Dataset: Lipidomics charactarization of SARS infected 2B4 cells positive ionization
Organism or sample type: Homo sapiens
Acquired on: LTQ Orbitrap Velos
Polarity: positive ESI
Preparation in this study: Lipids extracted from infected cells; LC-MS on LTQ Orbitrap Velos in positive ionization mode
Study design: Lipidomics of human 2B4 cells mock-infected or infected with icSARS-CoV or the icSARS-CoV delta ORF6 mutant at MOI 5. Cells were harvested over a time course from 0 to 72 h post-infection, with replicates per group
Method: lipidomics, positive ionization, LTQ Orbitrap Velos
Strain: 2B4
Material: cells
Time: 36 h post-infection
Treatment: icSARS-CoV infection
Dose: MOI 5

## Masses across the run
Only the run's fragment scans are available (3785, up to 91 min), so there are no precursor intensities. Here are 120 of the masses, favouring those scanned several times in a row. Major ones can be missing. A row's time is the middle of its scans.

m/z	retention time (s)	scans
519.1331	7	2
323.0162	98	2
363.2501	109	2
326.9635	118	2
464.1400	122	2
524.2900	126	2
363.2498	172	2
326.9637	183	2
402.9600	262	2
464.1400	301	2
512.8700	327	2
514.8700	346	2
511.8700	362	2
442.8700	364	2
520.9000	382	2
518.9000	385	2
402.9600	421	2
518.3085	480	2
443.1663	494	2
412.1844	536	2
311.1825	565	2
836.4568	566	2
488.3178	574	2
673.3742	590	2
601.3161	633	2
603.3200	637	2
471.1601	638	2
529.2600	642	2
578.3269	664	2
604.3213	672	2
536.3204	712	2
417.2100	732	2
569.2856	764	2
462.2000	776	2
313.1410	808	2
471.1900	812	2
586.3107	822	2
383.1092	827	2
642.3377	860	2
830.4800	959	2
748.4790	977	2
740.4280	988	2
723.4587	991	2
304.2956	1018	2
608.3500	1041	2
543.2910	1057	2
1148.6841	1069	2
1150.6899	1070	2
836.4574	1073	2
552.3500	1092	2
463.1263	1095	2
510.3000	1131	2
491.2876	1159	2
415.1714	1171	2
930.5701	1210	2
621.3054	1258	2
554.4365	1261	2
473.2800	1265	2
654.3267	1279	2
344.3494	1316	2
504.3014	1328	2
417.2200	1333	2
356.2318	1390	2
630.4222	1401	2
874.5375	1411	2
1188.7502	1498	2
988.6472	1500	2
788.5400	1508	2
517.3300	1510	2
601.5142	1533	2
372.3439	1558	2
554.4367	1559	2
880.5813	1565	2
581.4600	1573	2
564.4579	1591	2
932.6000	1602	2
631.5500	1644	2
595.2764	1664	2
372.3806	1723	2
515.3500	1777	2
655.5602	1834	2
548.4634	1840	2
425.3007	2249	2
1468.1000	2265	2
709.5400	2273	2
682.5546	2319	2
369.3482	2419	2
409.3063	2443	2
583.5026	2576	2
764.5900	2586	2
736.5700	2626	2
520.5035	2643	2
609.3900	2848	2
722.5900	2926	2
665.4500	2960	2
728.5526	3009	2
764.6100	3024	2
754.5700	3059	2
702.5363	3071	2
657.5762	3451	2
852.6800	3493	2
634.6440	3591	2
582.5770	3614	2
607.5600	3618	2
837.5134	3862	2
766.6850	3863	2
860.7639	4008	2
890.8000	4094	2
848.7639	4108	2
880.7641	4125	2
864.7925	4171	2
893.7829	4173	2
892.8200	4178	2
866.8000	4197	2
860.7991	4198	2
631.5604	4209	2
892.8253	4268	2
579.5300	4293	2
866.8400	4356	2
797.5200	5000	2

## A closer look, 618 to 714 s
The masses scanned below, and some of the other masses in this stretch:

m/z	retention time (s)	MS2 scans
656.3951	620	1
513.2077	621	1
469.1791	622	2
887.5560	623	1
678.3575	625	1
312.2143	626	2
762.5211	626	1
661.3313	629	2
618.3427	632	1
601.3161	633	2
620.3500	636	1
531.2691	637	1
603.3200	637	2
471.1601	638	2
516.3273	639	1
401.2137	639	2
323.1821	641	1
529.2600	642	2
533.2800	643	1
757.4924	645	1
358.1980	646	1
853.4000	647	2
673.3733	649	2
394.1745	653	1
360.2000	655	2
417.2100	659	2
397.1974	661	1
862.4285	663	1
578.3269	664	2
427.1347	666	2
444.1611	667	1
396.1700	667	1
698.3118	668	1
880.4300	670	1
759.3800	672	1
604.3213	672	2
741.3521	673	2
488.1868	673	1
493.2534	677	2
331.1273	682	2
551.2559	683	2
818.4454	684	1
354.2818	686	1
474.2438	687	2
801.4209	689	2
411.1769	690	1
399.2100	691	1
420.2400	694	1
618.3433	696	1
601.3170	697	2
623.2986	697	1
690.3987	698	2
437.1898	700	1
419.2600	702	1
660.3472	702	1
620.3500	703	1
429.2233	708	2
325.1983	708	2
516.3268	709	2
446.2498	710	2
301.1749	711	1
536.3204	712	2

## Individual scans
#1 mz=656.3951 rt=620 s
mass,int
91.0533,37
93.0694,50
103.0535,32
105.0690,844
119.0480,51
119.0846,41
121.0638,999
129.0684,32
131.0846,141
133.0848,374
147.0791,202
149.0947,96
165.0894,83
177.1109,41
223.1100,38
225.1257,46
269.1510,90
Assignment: Likely formula C34H54O11 ([M+NH4]+, ion C34H58NO11+). Confidence 0.93.
Chance of each structure for C34H54O11 [M+NH4]+:
- CC(c1ccccc1)c1ccc(OCCOCCOCCOCCOCCOCCOCCOCCOCCOCCO)cc1 (in silico): 0.08
- CC(c1ccccc1)c1ccccc1OCCOCCOCCOCCOCCOCCOCCOCCOCCOCCO (in silico): 0.03
- not listed: 0.89
Peak assignments:
- m/z 269.1510 C18H21O2+
- m/z 225.1257 C16H17O+
- m/z 177.1109 C8H17O4+
- m/z 165.0894 C10H13O2+
- m/z 149.0947 C10H13O+
- m/z 147.0791 C10H11O+
- m/z 133.0848 C6H13O3+
- m/z 131.0846 C10H11+
- m/z 121.0638 C8H9O+
- m/z 119.0846 C9H11+
- m/z 119.0480 C8H7O+
- m/z 105.0690 C8H9+
- m/z 93.0694 C7H9+

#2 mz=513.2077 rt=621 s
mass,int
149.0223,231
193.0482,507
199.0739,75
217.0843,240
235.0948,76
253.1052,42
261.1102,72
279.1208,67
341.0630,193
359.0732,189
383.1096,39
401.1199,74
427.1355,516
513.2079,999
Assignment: Tentative composition C28H33O9+. Confidence 0.56.
Peak assignments:
- m/z 513.2079 C28H33O9+ (precursor)
- m/z 427.1355 C23H23O8+ (C5H10O lost)
- m/z 401.1199 C21H21O8+
- m/z 383.1096 C21H19O7+
- m/z 359.0732 C18H15O8+
- m/z 341.0630 C18H13O7+
- m/z 279.1208 C15H19O5+
- m/z 261.1102 C15H17O4+
- m/z 253.1052 C13H17O5+
- m/z 235.0948 C13H15O4+
- m/z 217.0843 C13H13O3+
- m/z 199.0739 C13H11O2+
- m/z 193.0482 C10H9O4+
- m/z 149.0223 C8H5O3+

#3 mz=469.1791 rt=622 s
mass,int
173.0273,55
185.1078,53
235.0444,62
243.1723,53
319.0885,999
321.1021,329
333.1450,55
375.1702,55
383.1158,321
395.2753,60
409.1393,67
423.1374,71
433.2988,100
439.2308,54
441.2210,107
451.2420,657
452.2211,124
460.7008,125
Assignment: Tentative composition C24H30NaO8+. This scan alone may not settle the call. Much of the strong signal is not assigned to this ion.

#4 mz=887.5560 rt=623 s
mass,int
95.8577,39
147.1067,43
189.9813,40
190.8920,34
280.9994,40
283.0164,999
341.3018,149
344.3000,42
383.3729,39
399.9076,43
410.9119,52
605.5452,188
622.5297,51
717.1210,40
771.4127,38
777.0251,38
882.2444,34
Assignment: Likely formula C45H85O13P ([M+Na]+, ion C45H85NaO13P+). Confidence 0.90. Likely class: Glycerophospholipids. This scan alone may not settle the call.
Peak assignments:
- m/z 341.3018 C21H41O3+
- m/z 283.0164 C6H13NaO9P+

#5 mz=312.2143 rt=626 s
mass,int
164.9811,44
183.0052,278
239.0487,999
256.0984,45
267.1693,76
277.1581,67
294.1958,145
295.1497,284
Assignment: Tentative composition C17H30NO4+. Much of the strong signal is not assigned to this ion.

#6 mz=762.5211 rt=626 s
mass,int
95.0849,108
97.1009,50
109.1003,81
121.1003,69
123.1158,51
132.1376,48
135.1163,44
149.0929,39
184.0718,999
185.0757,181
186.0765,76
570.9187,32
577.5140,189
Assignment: Likely formula C40H76NO10P ([M+H]+, ion C40H77NO10P+). Confidence 0.97. Likely class: Glycerophospholipids.
Peak assignments:
- m/z 577.5140 C37H69O4+
- m/z 184.0718 C5H15NO4P+
- m/z 135.1163 C10H15+
- m/z 132.1376 C7H18NO+
- m/z 123.1158 C9H15+
- m/z 121.1003 C9H13+
- m/z 109.1003 C8H13+
- m/z 97.1009 C7H13+
- m/z 95.0849 C7H11+

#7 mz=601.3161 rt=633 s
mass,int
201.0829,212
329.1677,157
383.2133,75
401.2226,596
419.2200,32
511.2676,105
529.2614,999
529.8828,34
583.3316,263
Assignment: The ion is C30H49O12+. This scan alone may not settle the call. Much of the strong signal is not assigned to this ion.

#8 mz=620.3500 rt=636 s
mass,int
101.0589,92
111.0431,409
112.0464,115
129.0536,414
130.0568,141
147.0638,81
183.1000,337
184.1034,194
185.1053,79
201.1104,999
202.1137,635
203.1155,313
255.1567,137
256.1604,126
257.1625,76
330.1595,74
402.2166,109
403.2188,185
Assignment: Tentatively (AA-BD)3 cyclic, O=C1CCCCC(=O)OCCCCOC(=O)CCCCC(=O)OCCCCOC(=O)CCCCC(=O)OCCCCO1 (C30H48O12, [M+NH4]+). The selected precursor is its M+2 isotope peak. Confidence 0.62.

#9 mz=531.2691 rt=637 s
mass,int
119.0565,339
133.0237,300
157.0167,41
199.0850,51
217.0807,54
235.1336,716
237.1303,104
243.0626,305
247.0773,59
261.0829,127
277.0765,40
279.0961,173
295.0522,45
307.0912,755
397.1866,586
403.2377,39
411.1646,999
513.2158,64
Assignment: Tentative composition C33H39O6+. This ion alone may not settle the call. Much of the strong signal is not assigned to this ion.

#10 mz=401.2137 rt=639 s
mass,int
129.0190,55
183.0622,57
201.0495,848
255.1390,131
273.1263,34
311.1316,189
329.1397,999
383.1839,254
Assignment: The ion is C20H33O8+. This scan alone may not settle the call. Much of the strong signal is not assigned to this ion.

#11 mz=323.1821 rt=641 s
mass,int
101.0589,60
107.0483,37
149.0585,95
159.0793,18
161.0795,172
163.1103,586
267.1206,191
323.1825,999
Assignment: Tentative composition C18H27O5+. Confidence 0.60.
Chance of each structure for C18H26O5 [M+H]+:
- CC(C)(C)c1cc(CCC(=O)OCC2(CO)COC2)ccc1O (in silico): 0.14
- not listed: 0.86
Peak assignments:
- m/z 323.1825 C18H27O5+ (precursor)
- m/z 267.1206 C14H19O5+ (C4H8 lost)
- m/z 163.1103 C11H15O+
- m/z 161.0795 C7H13O4+
- m/z 149.0585 C9H9O2+
- m/z 107.0483 C7H7O+
- m/z 101.0589 C5H9O2+

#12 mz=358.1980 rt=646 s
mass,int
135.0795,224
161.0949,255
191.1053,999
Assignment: The ion is C21H28NO4+. Confidence 1.00. Likely class: Benzene and substituted derivatives.
Peak assignments:
- m/z 191.1053 C12H15O2+
- m/z 161.0949 C11H13O+
- m/z 135.0795 C9H11O+

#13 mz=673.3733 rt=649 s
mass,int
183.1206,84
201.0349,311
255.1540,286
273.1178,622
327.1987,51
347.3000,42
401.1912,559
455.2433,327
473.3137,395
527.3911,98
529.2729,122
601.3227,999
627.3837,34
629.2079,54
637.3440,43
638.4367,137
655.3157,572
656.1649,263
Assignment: Tentative composition C34H57O13+. This scan alone may not settle the call.

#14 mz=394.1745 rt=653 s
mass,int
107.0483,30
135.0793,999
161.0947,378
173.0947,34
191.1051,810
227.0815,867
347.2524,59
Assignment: Neutral formula C21H25ClO4 ([M+NH4]+); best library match Bisphenol A (3-chloro-2-hydroxypropyl) glycidyl ether, SMILES CC(C)(c1ccc(OCC(O)CCl)cc1)c1ccc(OCC2CO2)cc1.
Peak assignments:
- m/z 227.0815 C12H16ClO2+
- m/z 191.1051 C12H15O2+
- m/z 173.0947 C12H13O+
- m/z 161.0947 C11H13O+
- m/z 135.0793 C9H11O+

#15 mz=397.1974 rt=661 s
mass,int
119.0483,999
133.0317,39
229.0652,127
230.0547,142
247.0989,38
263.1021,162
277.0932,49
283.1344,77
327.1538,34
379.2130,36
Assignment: Tentative composition C24H29O5+. Confidence 0.55.
Peak assignments:
- m/z 230.0547 C13H10O4+•
- m/z 119.0483 C8H7O+

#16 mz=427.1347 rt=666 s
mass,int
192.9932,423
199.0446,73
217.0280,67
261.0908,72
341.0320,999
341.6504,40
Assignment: Tentative composition C23H23O8+. This scan alone may not settle the call.

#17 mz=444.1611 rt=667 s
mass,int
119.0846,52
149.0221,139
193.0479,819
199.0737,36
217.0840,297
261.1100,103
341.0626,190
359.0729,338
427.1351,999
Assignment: Likely formula C23H22O8 ([M+NH4]+, ion C23H26NO8+). Confidence 0.99.
Chance of each structure for C23H22O8 [M+NH4]+:
- O=C1OCCCCCOC(=O)c2ccc(cc2)C(=O)OCCOC(=O)c2ccc1cc2 (in silico): 0.10
- CC1(C)COC(=O)c2ccc(cc2)C(=O)OCCOC(=O)c2ccc(cc2)C(=O)OC1 (in silico): 0.07
- not listed: 0.83
Peak assignments:
- m/z 427.1351 C23H23O8+ (NH3 lost)
- m/z 359.0729 C18H15O8+ (C5H11N lost)
- m/z 341.0626 C18H13O7+
- m/z 261.1100 C15H17O4+
- m/z 217.0840 C13H13O3+
- m/z 193.0479 C10H9O4+
- m/z 149.0221 C8H5O3+
- m/z 119.0846 C9H11+

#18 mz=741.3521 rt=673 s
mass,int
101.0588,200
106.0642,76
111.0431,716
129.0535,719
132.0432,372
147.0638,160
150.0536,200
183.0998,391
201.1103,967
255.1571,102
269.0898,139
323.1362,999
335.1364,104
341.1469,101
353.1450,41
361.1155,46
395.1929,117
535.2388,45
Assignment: Low-mass fragments fit 129.0535 C6H9O3+, 111.0431 C6H7O2+, 106.0642 C7H8N+, 101.0588 C5H9O2+. Tentative formulas, best first: C39H53N2O12+ 0.17. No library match.

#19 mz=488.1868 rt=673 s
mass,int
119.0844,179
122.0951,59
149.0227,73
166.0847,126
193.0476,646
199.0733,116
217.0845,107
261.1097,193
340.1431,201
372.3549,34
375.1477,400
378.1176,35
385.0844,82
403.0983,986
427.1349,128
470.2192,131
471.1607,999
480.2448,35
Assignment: Formula only (level 4): C25H26O9, [M+NH4]+.
Peak assignments:
- m/z 471.1607 C25H27O9+ (NH3 lost)
- m/z 427.1349 C23H23O8+ (C2H7NO lost)
- m/z 403.0983 C20H19O9+ (C5H11N lost)
- m/z 340.1431 C24H20O2+•
- m/z 261.1097 C15H17O4+
- m/z 217.0845 C13H13O3+
- m/z 199.0733 C13H11O2+
- m/z 193.0476 C10H9O4+
- m/z 166.0847 C9H12NO2+
- m/z 149.0227 C8H5O3+
- m/z 119.0844 C9H11+

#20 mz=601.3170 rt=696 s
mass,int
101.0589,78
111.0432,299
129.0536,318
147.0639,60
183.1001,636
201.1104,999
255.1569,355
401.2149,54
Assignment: [M+H]+ of C30H48O12; probably (AA-BD)3 cyclic, O=C1CCCCC(=O)OCCCCOC(=O)CCCCC(=O)OCCCCOC(=O)CCCCC(=O)OCCCCO1 or a near isomer. Confidence 0.76.
Chance of each structure for C30H48O12 [M+H]+:
- (AA-BD)3 cyclic, O=C1CCCCC(=O)OCCCCOC(=O)CCCCC(=O)OCCCCOC(=O)CCCCC(=O)OCCCCO1: 0.40
- not listed: 0.60
Peak assignments:
- m/z 401.2149 C20H33O8+
- m/z 255.1569 C14H23O4+
- m/z 201.1104 C10H17O4+
- m/z 183.1001 C10H15O3+
- m/z 147.0639 C6H11O4+
- m/z 129.0536 C6H9O3+
- m/z 111.0432 C6H7O2+
- m/z 101.0589 C5H9O2+

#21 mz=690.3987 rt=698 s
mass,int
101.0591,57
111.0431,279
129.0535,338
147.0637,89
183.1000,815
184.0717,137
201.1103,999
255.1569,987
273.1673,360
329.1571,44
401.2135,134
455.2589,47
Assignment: Low-mass fragments fit 129.0535 C6H9O3+, 111.0431 C6H7O2+, 101.0591 C5H9O2+. Tentative formulas, best first: C34H60NO13+ 0.29. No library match.

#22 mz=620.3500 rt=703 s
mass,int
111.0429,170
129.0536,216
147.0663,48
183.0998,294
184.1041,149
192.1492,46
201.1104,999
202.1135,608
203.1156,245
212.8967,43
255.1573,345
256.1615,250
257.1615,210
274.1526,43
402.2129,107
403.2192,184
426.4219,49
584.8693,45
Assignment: Tentative composition C30H52NO12+. The selected precursor is its M+2 isotope peak. Confidence 0.55.

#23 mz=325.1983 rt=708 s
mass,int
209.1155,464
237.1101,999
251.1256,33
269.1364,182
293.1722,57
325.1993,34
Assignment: Tentative composition C18H29O5+. This scan alone may not settle the call. Confidence 0.81.
Peak assignments:
- m/z 325.1993 C18H29O5+ (precursor)
- m/z 293.1722 C17H25O4+ (CH4O lost)
- m/z 269.1364 C14H21O5+ (C4H8 lost)
- m/z 237.1101 C13H17O4+ (C5H12O lost)
- m/z 209.1155 C12H17O3+

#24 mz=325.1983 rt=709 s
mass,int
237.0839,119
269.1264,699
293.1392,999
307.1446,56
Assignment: Tentative composition C18H29O5+. This scan alone may not settle the call. Much of the strong signal is not assigned to this ion.

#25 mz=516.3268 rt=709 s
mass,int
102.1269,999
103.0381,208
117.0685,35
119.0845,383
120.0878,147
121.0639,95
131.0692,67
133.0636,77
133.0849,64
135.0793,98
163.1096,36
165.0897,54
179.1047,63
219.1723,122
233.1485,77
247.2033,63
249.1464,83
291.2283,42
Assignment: Low-mass fragments fit 135.0793 C9H11O+, 133.0849 C6H13O3+, 131.0692 C6H11O3+, 121.0639 C8H9O+, 119.0845 C9H11+, 103.0381 C4H7O3+, 102.1269 C6H16N+. No formula scored well. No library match.

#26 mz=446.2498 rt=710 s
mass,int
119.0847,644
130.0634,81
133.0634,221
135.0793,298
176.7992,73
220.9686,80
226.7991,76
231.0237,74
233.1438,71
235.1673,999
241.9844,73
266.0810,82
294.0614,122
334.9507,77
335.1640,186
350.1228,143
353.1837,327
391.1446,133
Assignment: Likely formula C25H32O6 ([M+NH4]+, ion C25H36NO6+). This scan alone may not settle the call. Confidence 0.71.
Peak assignments:
- m/z 235.1673 C15H23O2+
- m/z 135.0793 C9H11O+
- m/z 133.0634 C9H9O+
- m/z 119.0847 C9H11+

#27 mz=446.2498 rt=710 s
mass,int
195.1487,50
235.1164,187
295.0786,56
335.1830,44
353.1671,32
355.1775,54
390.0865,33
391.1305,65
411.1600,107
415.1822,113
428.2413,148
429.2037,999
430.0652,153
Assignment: Tentative composition C25H36NO6+. This scan alone may not settle the call. Much of the strong signal is not assigned to this ion.

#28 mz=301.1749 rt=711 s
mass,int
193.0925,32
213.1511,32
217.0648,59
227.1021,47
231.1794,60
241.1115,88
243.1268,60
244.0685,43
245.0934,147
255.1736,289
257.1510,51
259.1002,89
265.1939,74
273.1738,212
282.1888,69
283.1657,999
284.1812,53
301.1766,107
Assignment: Tentative composition C17H26NaO3+.

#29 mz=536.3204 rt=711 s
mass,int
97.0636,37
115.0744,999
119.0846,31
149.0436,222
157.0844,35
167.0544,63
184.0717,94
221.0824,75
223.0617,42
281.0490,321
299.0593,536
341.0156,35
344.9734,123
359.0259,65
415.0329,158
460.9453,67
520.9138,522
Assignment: Low-mass fragments fit 149.0436 C5H9O5+, 115.0744 C6H11O2+. No formula scored well. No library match.

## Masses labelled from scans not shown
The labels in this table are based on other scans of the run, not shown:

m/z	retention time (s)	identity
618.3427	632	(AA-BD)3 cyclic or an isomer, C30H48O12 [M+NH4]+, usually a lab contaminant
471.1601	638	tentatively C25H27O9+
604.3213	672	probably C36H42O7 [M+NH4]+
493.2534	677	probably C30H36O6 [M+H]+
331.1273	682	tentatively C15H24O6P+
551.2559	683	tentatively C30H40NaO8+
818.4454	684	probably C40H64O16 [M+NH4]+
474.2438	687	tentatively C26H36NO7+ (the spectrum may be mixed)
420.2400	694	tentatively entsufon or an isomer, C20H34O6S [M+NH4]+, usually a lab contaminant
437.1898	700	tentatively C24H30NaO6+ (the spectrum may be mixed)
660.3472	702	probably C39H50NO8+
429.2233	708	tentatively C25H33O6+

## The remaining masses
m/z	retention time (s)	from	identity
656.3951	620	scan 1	probably C34H54O11 [M+NH4]+
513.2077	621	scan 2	tentatively C28H33O9+
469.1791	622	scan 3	tentatively C24H30NaO8+ (the spectrum may be mixed)
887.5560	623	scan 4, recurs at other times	probably C45H85O13P [M+Na]+ (perhaps background, or a peak's tail)
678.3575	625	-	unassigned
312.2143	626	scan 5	tentatively C17H30NO4+ (the spectrum may be mixed)
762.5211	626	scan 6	probably C40H76NO10P [M+H]+
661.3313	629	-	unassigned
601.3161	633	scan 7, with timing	probably [M+H]+ of the molecule that gives 618.3427 ((AA-BD)3 cyclic or an isomer), usually a lab contaminant
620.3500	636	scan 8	perhaps an isotope peak of C30H52NO12+
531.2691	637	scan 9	tentatively C33H39O6+ (the spectrum may be mixed)
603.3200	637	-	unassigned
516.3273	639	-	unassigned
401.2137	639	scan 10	probably C20H33O8+ (the spectrum may be mixed)
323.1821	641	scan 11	tentatively C18H27O5+
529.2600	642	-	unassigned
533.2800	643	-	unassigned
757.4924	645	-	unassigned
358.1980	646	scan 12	C21H28NO4+
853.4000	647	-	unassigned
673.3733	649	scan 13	tentatively C34H57O13+
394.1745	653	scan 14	putatively Bisphenol A (3-chloro-2-hydroxypropyl) glycidyl ether, C21H25ClO4 [M+NH4]+, usually a lab contaminant
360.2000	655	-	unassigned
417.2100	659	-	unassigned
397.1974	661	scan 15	tentatively C24H29O5+
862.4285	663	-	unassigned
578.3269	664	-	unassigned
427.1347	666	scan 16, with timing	probably [M+H]+ of the molecule that gives 444.1611 (C23H22O8)
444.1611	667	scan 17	probably C23H22O8 [M+NH4]+
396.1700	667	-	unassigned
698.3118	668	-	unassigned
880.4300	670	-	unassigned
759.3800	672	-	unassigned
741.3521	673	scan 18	unassigned
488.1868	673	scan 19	probably C25H26O9 [M+NH4]+
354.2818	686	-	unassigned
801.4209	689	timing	probably [M+H]+ of the molecule that gives 818.4454 (C40H64O16)
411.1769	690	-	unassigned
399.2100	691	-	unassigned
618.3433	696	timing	probably [M+NH4]+ of the molecule that gives 601.3170 (likely (AA-BD)3 cyclic or an isomer), usually a lab contaminant
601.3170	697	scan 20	likely (AA-BD)3 cyclic or an isomer, C30H48O12 [M+H]+, usually a lab contaminant
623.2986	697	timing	probably [M+Na]+ of the molecule that gives 601.3170 (likely (AA-BD)3 cyclic or an isomer), usually a lab contaminant
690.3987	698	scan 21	unassigned
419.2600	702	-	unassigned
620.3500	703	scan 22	perhaps an isotope peak of C30H52NO12+
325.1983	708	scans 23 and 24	tentatively C18H29O5+
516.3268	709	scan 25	unassigned
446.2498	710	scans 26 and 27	probably C25H32O6 [M+NH4]+
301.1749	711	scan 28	tentatively C17H26NaO3+
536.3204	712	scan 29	unassigned

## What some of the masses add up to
- At 632 s, 2 masses probably come from one molecule, (AA-BD)3 cyclic or an isomer (C30H48O12), usually a lab contaminant: 618.3427 [M+NH4]+ and 601.3161 [M+H]+.
- At 667 s, 2 masses probably come from one molecule, C23H22O8: 444.1611 [M+NH4]+ and 427.1347 [M+H]+.
- At 684 s, 2 masses probably come from one molecule, C40H64O16: 818.4454 [M+NH4]+ and 801.4209 [M+H]+.
- At 697 s, 3 masses probably come from one molecule, likely (AA-BD)3 cyclic or an isomer (C30H48O12), usually a lab contaminant: 601.3170 [M+H]+, 623.2986 [M+Na]+ and 618.3433 [M+NH4]+.